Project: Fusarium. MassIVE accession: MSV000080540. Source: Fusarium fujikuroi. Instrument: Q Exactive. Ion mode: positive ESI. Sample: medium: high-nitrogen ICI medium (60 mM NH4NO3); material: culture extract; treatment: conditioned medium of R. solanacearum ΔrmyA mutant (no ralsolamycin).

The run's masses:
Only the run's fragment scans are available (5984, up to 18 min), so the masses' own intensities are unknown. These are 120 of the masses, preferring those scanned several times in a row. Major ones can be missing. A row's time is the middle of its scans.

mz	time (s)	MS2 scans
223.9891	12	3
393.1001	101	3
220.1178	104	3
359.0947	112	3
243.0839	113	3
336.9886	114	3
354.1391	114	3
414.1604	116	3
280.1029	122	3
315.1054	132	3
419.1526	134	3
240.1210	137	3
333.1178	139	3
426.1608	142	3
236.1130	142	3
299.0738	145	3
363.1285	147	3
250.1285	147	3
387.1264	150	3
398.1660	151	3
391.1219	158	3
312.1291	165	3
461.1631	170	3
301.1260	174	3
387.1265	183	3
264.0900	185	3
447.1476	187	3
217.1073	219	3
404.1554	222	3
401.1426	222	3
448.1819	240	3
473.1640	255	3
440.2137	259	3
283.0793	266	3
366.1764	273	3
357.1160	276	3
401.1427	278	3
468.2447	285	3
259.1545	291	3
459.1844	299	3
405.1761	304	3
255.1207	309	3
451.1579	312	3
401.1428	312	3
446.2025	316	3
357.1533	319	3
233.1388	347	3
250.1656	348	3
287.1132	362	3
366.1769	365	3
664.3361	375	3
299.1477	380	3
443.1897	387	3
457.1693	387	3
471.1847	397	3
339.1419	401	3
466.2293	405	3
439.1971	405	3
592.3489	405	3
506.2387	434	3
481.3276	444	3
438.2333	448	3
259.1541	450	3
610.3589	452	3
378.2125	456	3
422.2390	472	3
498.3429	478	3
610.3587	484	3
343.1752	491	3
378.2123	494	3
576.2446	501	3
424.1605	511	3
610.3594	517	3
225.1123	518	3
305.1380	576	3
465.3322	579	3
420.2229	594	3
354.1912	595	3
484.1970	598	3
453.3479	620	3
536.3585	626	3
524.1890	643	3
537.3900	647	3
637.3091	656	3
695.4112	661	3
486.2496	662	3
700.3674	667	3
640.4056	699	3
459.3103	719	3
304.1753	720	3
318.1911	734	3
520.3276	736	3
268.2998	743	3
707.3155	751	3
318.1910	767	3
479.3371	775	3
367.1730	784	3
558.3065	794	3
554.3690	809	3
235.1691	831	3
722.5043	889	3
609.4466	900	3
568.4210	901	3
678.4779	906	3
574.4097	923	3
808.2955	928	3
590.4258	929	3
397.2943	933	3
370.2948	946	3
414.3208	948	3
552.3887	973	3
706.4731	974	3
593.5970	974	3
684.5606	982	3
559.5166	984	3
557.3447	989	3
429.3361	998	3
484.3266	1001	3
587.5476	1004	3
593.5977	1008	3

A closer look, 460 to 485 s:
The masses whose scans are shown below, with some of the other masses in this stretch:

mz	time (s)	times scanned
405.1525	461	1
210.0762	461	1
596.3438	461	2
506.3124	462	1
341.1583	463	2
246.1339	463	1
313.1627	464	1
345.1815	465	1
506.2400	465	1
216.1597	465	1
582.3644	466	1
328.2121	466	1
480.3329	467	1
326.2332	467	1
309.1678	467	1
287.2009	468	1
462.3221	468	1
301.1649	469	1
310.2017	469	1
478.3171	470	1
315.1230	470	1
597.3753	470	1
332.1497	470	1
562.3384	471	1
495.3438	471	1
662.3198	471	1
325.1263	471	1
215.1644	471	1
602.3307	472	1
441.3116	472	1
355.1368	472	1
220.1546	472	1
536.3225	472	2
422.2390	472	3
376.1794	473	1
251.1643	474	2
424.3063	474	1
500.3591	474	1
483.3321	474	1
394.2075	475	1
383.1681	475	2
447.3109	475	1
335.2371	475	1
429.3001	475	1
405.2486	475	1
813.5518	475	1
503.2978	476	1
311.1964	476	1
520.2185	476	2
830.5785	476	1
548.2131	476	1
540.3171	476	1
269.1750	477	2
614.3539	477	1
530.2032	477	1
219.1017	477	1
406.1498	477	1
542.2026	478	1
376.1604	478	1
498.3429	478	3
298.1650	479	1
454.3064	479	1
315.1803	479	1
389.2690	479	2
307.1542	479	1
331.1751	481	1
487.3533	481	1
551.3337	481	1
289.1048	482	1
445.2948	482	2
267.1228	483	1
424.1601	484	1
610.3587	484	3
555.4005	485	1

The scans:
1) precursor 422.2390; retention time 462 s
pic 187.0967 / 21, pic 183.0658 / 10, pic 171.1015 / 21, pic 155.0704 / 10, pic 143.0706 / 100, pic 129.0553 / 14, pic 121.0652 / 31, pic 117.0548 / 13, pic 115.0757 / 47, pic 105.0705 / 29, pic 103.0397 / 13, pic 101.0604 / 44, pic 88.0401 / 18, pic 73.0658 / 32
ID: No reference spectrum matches. Formula candidates: C19H36NO9+, score 0.57; C20H40NO4S2+, score 0.13. If C19H36NO9+: assigned product ions: 187.0967 C9H15O4+, 183.0658 C9H11O4+, 171.1015 C9H15O3+, 155.0704 C8H11O3+, 129.0553 C6H9O3+, 121.0652 C8H9O+, 117.0548 C5H9O3+, 115.0757 C6H11O2+, 105.0705 C8H9+, 103.0397 C4H7O3+, 101.0604 C5H9O2+, 73.0658 C4H9O+.

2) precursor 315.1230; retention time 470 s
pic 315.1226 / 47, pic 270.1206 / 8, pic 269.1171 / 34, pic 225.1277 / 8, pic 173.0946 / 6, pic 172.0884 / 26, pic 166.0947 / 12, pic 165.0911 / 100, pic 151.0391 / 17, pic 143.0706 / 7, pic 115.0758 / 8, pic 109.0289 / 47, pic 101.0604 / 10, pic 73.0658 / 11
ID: Tentative composition C18H19O5+.
Peak assignments: 73.0658 C4H9O+ | 101.0604 C5H9O2+ | 109.0289 C6H5O2+ | 115.0758 C6H11O2+ | 151.0391 C8H7O3+ | 165.0911 C10H13O2+ | 172.0884 C12H12O+• | 225.1277 C16H17O+ (loss of C2H2O4) | 269.1171 C17H17O3+ (loss of CH2O2) | 315.1226 precursor

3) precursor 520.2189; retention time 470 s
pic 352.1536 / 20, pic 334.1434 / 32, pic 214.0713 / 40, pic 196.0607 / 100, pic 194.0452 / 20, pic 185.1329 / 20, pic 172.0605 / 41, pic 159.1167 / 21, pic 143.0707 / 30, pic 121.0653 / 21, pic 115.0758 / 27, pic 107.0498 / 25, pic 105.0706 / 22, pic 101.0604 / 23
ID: Tentative composition C26H34NO10+. This scan alone may not settle the call.
Peak assignments: 101.0604 C5H9O2+ | 105.0706 C8H9+ | 107.0498 C7H7O+ | 115.0758 C6H11O2+ | 121.0653 C8H9O+ | 159.1167 C12H15+ | 172.0605 C7H10NO4+ | 185.1329 C14H17+ | 194.0452 C9H8NO4+ | 196.0607 C9H10NO4+ | 214.0713 C9H12NO5+ | 334.1434 C18H22O6+•

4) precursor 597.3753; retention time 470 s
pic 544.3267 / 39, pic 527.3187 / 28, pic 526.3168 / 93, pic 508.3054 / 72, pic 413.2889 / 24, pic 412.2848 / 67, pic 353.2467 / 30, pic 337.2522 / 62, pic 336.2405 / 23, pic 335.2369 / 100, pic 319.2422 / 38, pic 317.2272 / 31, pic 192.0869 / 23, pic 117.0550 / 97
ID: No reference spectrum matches. No formula scored well. By mass alone: 117.0550 C5H9O3+.

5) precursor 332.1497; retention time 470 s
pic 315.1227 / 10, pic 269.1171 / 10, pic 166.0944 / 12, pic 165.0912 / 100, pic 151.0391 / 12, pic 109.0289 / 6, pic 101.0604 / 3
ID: Tentative composition C18H22NO5+.
Peak assignments: 109.0289 C6H5O2+ | 151.0391 C8H7O3+ | 165.0912 C10H13O2+ | 269.1171 C17H17O3+ (loss of CH5NO2) | 315.1227 C18H19O5+ (loss of NH3)

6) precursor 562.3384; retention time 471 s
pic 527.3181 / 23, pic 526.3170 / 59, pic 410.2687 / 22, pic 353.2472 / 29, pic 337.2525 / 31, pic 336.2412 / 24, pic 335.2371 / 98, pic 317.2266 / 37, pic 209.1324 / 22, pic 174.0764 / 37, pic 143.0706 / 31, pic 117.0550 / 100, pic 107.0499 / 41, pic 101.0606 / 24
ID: Tentative composition C31H48NO8+.
Peak assignments: 101.0606 C5H9O2+ | 107.0499 C7H7O+ | 117.0550 C5H9O3+ | 174.0764 C7H12NO4+ | 209.1324 C16H17+ | 335.2371 C24H31O+ | 337.2525 C24H33O+ | 353.2472 C24H33O2+ | 410.2687 C26H36NO3+ | 526.3170 C31H44NO6+ (loss of 2 H2O)

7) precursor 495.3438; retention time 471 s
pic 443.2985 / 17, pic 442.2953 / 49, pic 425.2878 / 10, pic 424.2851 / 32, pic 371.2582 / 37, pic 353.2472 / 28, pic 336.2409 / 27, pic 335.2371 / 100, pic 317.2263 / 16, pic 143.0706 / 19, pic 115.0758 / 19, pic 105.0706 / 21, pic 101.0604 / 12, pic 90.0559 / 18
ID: C27H47N2O6+; most likely C27H43NO6 as [M+NH4]+. No structure assigned. Class: Steroids and steroid derivatives.
Peak assignments: 90.0559 C3H8NO2+ | 101.0604 C5H9O2+ | 105.0706 C8H9+ | 115.0758 C6H11O2+ | 317.2263 C24H29+ | 335.2371 C24H31O+ | 353.2472 C24H33O2+ | 371.2582 C24H35O3+ | 424.2851 C27H38NO3+ | 442.2953 C27H40NO4+ (loss of 2 H2O + NH3)

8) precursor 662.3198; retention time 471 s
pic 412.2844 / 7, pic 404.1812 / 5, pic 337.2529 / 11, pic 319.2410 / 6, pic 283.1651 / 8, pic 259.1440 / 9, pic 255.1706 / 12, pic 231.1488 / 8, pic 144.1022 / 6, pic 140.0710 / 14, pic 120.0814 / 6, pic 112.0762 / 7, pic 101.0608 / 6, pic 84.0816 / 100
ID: Tentative composition C35H44N5O8+.
Peak assignments: 84.0816 C5H10N+ | 101.0608 C5H9O2+ | 112.0762 C6H10NO+ | 120.0814 C8H10N+ | 140.0710 C7H10NO2+ | 144.1022 C7H14NO2+ | 255.1706 C13H23N2O3+ | 319.2410 C19H31N2O2+ | 337.2529 C24H33O+

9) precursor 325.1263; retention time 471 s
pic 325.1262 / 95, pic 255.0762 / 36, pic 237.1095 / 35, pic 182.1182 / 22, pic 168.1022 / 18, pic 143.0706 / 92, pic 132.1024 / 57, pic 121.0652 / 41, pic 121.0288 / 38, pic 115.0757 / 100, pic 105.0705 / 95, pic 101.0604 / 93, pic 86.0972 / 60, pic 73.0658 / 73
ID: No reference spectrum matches. No formula scored well. By mass alone: 105.0705 C8H9+, 101.0604 C5H9O2+, 86.0972 C5H12N+, 73.0658 C4H9O+. Commonly read as 86.0972 (leucine or isoleucine immonium), though other structures fit.

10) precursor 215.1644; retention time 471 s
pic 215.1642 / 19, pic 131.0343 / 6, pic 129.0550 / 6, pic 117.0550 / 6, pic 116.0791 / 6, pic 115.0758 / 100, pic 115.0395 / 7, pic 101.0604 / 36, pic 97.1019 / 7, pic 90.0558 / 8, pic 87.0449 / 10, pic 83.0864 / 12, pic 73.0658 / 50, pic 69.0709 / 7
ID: C12H23O3+; most likely C12H22O3 as [M+H]+. No structure assigned.
Peak assignments: 69.0709 C5H9+ | 73.0658 C4H9O+ | 83.0864 C6H11+ | 87.0449 C4H7O2+ | 97.1019 C7H13+ | 101.0604 C5H9O2+ | 115.0395 C5H7O3+ | 115.0758 C6H11O2+ | 117.0550 C5H9O3+ (loss of C7H14) | 129.0550 C6H9O3+ (loss of C6H14) | 215.1642 precursor

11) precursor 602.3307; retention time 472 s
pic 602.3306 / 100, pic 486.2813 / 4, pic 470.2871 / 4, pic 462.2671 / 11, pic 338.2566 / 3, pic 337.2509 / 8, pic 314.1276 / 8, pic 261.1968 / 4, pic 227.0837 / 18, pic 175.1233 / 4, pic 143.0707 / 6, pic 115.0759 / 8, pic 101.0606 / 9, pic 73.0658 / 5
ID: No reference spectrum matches. No formula scored well. By mass alone: 101.0606 C5H9O2+, 73.0658 C4H9O+.

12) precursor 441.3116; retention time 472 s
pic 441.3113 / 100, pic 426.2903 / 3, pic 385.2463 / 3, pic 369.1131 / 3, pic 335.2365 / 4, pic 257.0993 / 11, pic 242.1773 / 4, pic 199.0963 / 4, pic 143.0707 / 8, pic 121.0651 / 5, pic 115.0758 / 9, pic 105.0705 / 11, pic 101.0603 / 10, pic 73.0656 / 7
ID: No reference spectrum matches. No formula scored well. By mass alone: 105.0705 C8H9+, 73.0656 C4H9O+.

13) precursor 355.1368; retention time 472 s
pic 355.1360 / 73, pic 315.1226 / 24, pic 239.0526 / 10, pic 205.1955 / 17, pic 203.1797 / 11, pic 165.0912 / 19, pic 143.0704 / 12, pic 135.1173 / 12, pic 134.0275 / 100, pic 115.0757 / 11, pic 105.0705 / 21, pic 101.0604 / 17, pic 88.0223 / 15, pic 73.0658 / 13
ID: Tentative composition C15H24NaO8+. This ion alone may not settle the call.

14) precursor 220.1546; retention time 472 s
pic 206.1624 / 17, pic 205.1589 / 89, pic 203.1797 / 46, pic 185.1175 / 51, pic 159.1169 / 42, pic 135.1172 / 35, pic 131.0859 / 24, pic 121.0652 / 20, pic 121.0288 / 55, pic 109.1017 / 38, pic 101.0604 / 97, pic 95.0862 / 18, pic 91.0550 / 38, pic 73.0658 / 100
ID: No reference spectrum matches. No formula scored well. Neutral losses: H2O + NH3 to 185.1175. By mass alone: 101.0604 C5H9O2+, 73.0658 C4H9O+.

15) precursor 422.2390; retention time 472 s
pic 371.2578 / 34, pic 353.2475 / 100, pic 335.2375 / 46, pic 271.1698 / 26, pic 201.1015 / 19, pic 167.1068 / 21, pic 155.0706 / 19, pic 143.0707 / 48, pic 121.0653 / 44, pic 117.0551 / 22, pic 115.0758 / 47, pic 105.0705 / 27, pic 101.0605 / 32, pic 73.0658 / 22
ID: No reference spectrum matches. No formula scored well. By mass alone: 117.0551 C5H9O3+, 105.0705 C8H9+, 101.0605 C5H9O2+, 73.0658 C4H9O+.

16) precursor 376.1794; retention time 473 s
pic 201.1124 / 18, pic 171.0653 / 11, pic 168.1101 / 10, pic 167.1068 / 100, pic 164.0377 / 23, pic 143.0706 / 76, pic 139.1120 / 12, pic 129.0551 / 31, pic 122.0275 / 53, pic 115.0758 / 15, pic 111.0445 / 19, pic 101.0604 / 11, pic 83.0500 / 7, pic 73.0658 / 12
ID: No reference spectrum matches. Formula candidates: C17H30NO6S+, score 0.43. By mass alone: 101.0604 C5H9O2+, 83.0500 C5H7O+, 73.0658 C4H9O+.

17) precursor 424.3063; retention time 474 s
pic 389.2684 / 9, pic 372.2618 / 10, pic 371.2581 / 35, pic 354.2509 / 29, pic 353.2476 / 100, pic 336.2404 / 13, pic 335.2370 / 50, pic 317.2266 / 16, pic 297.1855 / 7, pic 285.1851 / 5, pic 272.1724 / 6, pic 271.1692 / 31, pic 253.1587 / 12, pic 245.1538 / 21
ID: [M+NH4]+ of C24H38O5; best candidate, uncertain: 7-Ketodeoxycholic acid, CC(CCC(=O)O)C1CCC2C3C(=O)CC4CC(O)CCC4(C)C3CC(O)C12C. Class: Steroids and steroid derivatives.
Peak assignments: 335.2370 C24H31O+ | 353.2476 C24H33O2+ | 371.2581 C24H35O3+ (loss of 2 H2O + NH3) | 389.2684 C24H37O4+ (loss of H2O + NH3)
Structure candidates for C24H38O5 [M+NH4]+, most likely first: 7-Ketodeoxycholic acid, CC(CCC(=O)O)C1CCC2C3C(=O)CC4CC(O)CCC4(C)C3CC(O)C12C, p=65% | something else, p=35%

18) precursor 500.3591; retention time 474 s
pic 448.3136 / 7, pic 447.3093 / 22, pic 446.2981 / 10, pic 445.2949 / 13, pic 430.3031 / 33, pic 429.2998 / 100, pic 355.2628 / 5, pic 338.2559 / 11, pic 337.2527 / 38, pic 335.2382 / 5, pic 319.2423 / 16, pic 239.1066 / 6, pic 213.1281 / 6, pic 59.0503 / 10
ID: C27H50NO7+; most likely C27H46O7 as [M+NH4]+. No structure assigned.
Peak assignments: 59.0503 C3H7O+ | 213.1281 C15H17O+ | 239.1066 C16H15O2+ | 337.2527 C24H33O+ | 355.2628 C24H35O2+ | 429.2998 C27H41O4+
Structure candidates for C27H46O7 [M+NH4]+, most likely first: CC(CCC(=O)OCC(O)CO)C1CCC2C3C(O)CC4CC(O)CCC4(C)C3CC(O)C12C (in silico), p=9% | CC(CCC(=O)OC(CO)CO)C1CCC2C3C(O)CC4CC(O)CCC4(C)C3CC(O)C12C (in silico), p=3% | something else, p=88%

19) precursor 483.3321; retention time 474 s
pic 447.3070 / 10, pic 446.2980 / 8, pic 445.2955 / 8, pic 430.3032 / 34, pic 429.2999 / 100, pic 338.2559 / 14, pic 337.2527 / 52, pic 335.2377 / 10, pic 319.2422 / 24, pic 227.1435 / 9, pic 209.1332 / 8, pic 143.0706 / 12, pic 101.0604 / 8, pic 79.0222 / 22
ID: Comes out with scan 18, and the two masses fit one molecule, C27H46O7, as [M+NH4]+ there and [M+H]+ here. So this ion is probably C27H47O7+.
Peak assignments: 101.0604 C5H9O2+ | 209.1332 C16H17+ | 227.1435 C16H19O+ | 319.2422 C24H31+ | 335.2377 C24H31O+ | 337.2527 C24H33O+ | 429.2999 C27H41O4+ (loss of 3 H2O)

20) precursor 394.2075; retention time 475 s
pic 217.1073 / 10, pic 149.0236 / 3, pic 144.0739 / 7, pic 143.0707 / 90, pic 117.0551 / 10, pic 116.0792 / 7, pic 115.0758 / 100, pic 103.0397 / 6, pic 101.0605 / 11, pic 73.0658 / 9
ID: Tentative composition C17H32NO9+.
Peak assignments: 73.0658 C4H9O+ | 101.0605 C5H9O2+ | 103.0397 C4H7O3+ | 115.0758 C6H11O2+ | 117.0551 C5H9O3+ | 217.1073 C10H17O5+

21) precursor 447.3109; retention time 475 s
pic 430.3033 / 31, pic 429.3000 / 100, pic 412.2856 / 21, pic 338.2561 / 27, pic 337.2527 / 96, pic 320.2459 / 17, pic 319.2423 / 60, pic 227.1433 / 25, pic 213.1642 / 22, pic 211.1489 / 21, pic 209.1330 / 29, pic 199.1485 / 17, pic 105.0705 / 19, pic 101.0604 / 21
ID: Appears at about the same time as scan 18, and together they fit one molecule, C27H46O7, as [M+NH4]+ there and [M+H-2H2O]+ here. That would make the ion C27H43O5+.
Peak assignments: 101.0604 C5H9O2+ | 105.0705 C8H9+ | 199.1485 C15H19+ | 209.1330 C16H17+ | 211.1489 C16H19+ | 213.1642 C16H21+ | 227.1433 C16H19O+ | 319.2423 C24H31+ | 337.2527 C24H33O+ | 429.3000 C27H41O4+ (loss of H2O)
Structure candidates for C27H46O7 [M+H-2H2O]+, most likely first: CC(CCC(=O)OCC(O)CO)C1CCC2C3C(O)CC4CC(O)CCC4(C)C3CC(O)C12C (in silico), p=11% | CC(CCC(=O)OC(CO)CO)C1CCC2C3C(O)CC4CC(O)CCC4(C)C3CC(O)C12C (in silico), p=3% | something else, p=86%

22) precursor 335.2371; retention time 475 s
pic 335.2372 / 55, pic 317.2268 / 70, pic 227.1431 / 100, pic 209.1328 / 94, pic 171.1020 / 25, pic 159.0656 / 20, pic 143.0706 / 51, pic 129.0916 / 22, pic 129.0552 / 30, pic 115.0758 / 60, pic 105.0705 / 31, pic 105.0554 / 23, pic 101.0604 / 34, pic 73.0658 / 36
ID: Tentative composition C24H31O+. May be an in-source fragment.

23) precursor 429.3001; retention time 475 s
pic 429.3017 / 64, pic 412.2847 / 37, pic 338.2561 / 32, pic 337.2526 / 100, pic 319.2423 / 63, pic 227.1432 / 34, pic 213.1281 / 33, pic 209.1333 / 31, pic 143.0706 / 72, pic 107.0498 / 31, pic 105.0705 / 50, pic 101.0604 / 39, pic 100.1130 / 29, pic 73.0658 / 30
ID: Composition C27H41O4+; not identified further. Class: Steroids and steroid derivatives.
Peak assignments: 73.0658 C4H9O+ | 101.0604 C5H9O2+ | 105.0705 C8H9+ | 107.0498 C7H7O+ | 209.1333 C16H17+ | 213.1281 C15H17O+ | 227.1432 C16H19O+ | 319.2423 C24H31+ | 337.2526 C24H33O+ (loss of C3H8O3) | 429.3017 precursor

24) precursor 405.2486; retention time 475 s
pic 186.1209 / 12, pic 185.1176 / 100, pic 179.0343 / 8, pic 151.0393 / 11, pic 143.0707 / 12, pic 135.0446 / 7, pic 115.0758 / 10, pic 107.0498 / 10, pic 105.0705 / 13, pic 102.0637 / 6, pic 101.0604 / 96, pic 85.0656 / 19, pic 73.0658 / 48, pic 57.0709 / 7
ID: Tentative composition C20H37O8+.
Peak assignments: 57.0709 C4H9+ | 73.0658 C4H9O+ | 85.0656 C5H9O+ | 101.0604 C5H9O2+ | 105.0705 C8H9+ | 107.0498 C7H7O+ | 115.0758 C6H11O2+ | 135.0446 C8H7O2+ | 151.0393 C8H7O3+ | 179.0343 C9H7O4+ | 185.1176 C10H17O3+

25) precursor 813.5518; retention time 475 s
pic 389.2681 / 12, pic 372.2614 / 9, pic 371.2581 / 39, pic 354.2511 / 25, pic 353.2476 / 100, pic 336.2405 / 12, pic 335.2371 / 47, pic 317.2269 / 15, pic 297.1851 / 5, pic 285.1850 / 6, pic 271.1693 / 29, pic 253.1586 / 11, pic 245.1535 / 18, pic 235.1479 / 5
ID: Elutes with scan 17, and the two masses fit one molecule, C24H38O5, as [M+NH4]+ there and [2M+H]+ here. That would make the ion C48H77O10+.
Peak assignments: 235.1479 C18H19+ | 245.1535 C16H21O2+ | 253.1586 C18H21O+ | 271.1693 C18H23O2+ | 285.1850 C19H25O2+ | 297.1851 C20H25O2+ | 317.2269 C24H29+ | 335.2371 C24H31O+ | 353.2476 C24H33O2+ | 371.2581 C24H35O3+ | 389.2681 C24H37O4+

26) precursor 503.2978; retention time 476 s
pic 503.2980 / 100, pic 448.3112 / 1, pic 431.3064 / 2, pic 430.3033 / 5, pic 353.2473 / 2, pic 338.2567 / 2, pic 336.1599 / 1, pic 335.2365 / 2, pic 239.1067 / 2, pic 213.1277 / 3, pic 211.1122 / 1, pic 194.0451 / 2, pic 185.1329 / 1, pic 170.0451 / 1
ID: Tentative composition C27H44NaO7+. This ion alone may not settle the call.

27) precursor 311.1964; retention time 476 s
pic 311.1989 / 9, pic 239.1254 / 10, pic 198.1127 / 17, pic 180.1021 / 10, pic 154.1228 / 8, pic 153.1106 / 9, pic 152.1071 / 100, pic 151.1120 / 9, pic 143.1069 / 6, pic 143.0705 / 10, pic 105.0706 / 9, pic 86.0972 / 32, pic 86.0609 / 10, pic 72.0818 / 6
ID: Composition C16H27N2O4+; not identified further. This scan alone may not settle the call.
Peak assignments: 72.0818 C4H10N+ | 86.0609 C4H8NO+ | 86.0972 C5H12N+ | 105.0706 C8H9+ | 143.1069 C8H15O2+ | 151.1120 C10H15O+ | 152.1071 C9H14NO+ | 154.1228 C9H16NO+ | 180.1021 C10H14NO2+ | 198.1127 C10H16NO3+ | 311.1989 precursor

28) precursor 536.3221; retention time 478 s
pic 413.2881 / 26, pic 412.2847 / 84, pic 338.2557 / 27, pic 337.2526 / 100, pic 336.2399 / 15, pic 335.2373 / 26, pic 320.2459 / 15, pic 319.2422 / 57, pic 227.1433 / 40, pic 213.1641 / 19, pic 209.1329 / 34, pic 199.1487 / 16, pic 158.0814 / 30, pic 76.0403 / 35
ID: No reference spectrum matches. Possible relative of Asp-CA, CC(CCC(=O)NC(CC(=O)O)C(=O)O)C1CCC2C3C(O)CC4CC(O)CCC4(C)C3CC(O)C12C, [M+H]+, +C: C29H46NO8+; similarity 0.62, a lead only. No formula scored well. By mass alone: 76.0403 C2H6NO2+.

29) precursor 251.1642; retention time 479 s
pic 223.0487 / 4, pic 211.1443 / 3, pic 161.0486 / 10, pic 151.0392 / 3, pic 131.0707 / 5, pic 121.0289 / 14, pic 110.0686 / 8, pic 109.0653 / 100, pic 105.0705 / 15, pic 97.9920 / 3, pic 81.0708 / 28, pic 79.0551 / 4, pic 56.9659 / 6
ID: C15H23O3+; most likely C15H22O3 as [M+H]+. No structure assigned.
Peak assignments: 81.0708 C6H9+ | 105.0705 C8H9+ | 109.0653 C7H9O+ | 121.0289 C7H5O2+ | 131.0707 C6H11O3+

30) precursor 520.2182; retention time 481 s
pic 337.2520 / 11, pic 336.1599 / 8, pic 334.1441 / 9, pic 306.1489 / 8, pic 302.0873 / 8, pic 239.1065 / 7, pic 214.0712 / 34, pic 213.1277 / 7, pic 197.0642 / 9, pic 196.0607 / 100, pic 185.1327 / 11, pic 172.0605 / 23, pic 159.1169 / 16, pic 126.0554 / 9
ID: C26H34NO10+; most likely C26H33NO10 as [M+H]+. No structure assigned.
Peak assignments: 126.0554 C6H8NO2+ | 159.1169 C12H15+ | 172.0605 C7H10NO4+ | 185.1327 C14H17+ | 196.0607 C9H10NO4+ | 213.1277 C15H17O+ | 214.0712 C9H12NO5+ | 239.1065 C16H15O2+ | 302.0873 C12H16NO8+ | 306.1489 C20H20NO2+ | 336.1599 C21H22NO3+

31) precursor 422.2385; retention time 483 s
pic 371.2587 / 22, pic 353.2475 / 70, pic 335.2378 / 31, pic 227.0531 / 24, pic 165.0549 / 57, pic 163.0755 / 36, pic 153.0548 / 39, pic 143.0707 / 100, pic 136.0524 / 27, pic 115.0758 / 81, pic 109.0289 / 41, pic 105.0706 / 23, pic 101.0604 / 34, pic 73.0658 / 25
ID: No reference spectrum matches. No formula scored well. By mass alone: 105.0706 C8H9+, 101.0604 C5H9O2+, 73.0658 C4H9O+.

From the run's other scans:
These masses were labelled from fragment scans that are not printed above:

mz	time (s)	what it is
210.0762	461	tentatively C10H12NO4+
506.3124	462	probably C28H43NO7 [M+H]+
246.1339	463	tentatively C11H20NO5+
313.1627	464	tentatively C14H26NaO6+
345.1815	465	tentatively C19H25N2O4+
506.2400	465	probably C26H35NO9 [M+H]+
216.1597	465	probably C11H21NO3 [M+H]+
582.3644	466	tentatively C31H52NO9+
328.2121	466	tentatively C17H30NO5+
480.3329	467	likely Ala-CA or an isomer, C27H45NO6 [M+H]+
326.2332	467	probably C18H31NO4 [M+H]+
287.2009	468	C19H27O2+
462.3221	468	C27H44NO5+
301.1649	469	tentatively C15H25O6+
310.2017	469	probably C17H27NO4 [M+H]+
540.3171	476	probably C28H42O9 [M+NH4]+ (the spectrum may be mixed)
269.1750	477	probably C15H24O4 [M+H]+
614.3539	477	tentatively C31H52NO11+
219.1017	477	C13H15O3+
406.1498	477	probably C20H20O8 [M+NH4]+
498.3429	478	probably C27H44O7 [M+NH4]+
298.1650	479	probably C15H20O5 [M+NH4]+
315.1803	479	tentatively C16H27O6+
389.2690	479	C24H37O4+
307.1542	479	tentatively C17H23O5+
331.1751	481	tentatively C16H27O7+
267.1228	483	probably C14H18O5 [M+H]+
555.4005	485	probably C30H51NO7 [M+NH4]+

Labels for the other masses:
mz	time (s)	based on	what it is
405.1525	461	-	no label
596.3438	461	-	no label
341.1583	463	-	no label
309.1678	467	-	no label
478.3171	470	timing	probably [M+H]+ of the molecule that gives 495.3438 (C27H43NO6)
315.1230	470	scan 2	tentatively C18H19O5+
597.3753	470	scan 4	no label
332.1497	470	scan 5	tentatively C18H22NO5+
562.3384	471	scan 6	tentatively C31H48NO8+
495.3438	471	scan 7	probably C27H43NO6 [M+NH4]+
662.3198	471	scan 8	tentatively C35H44N5O8+
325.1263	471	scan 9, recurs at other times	no label (perhaps background, or a peak's tail)
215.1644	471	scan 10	probably C12H22O3 [M+H]+
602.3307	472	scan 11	no label
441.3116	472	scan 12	no label
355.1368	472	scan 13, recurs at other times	tentatively C15H24NaO8+ (perhaps background, or a peak's tail)
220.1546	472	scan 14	no label
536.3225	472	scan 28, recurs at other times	no label (perhaps background, or a peak's tail)
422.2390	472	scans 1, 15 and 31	no label
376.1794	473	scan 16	no label
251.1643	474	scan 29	probably C15H22O3 [M+H]+
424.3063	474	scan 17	tentatively 7-Ketodeoxycholic acid, C24H38O5 [M+NH4]+
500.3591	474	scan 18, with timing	probably [M+NH4]+ of the molecule that gives 483.3321 (C27H46O7)
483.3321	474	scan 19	probably C27H46O7 [M+H]+
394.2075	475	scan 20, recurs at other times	tentatively C17H32NO9+ (perhaps background, or a peak's tail)
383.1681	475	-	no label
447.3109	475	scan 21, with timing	probably [M+H-2H2O]+ of the molecule that gives 483.3321 (C27H46O7)
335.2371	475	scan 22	tentatively C24H31O+
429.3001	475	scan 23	C27H41O4+
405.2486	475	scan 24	tentatively C20H37O8+
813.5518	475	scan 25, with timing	probably [2M+H]+ of the molecule that gives 424.3063 (tentatively 7-Ketodeoxycholic acid)
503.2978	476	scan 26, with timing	probably [M+Na]+ of the molecule that gives 498.3429 (C27H44O7)
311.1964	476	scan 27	probably C16H27N2O4+
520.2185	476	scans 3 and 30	probably C26H33NO10 [M+H]+
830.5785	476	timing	probably [2M+NH4]+ of the molecule that gives 424.3063 (tentatively 7-Ketodeoxycholic acid)
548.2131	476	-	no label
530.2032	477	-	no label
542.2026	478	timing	probably [M+Na]+ of the molecule that gives 520.2185 (C26H33NO10)
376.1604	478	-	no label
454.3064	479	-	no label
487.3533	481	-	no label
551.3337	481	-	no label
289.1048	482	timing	probably [M+Na]+ of the molecule that gives 267.1228 (C14H18O5)
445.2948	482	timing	probably [M+H-2H2O]+ of the molecule that gives 498.3429 (C27H44O7)
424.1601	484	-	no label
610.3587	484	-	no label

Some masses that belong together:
- At 471 s, 2 masses probably come from one molecule, C27H43NO6: 495.3438 [M+NH4]+ and 478.3171 [M+H]+.
- At 474 s, 3 masses probably come from one molecule, tentatively 7-Ketodeoxycholic acid (C24H38O5): 424.3063 [M+NH4]+, 813.5518 [2M+H]+ and 830.5785 [2M+NH4]+.
- At 474 s, 3 masses probably come from one molecule, C27H46O7: 483.3321 [M+H]+, 500.3591 [M+NH4]+ and 447.3109 [M+H-2H2O]+.
- At 476 s, 2 masses probably come from one molecule, C26H33NO10: 520.2185 [M+H]+ and 542.2026 [M+Na]+.
- At 478 s, 3 masses probably come from one molecule, C27H44O7: 498.3429 [M+NH4]+, 503.2978 [M+Na]+ and 445.2948 [M+H-2H2O]+.
- At 483 s, 2 masses probably come from one molecule, C14H18O5: 267.1228 [M+H]+ and 289.1048 [M+Na]+.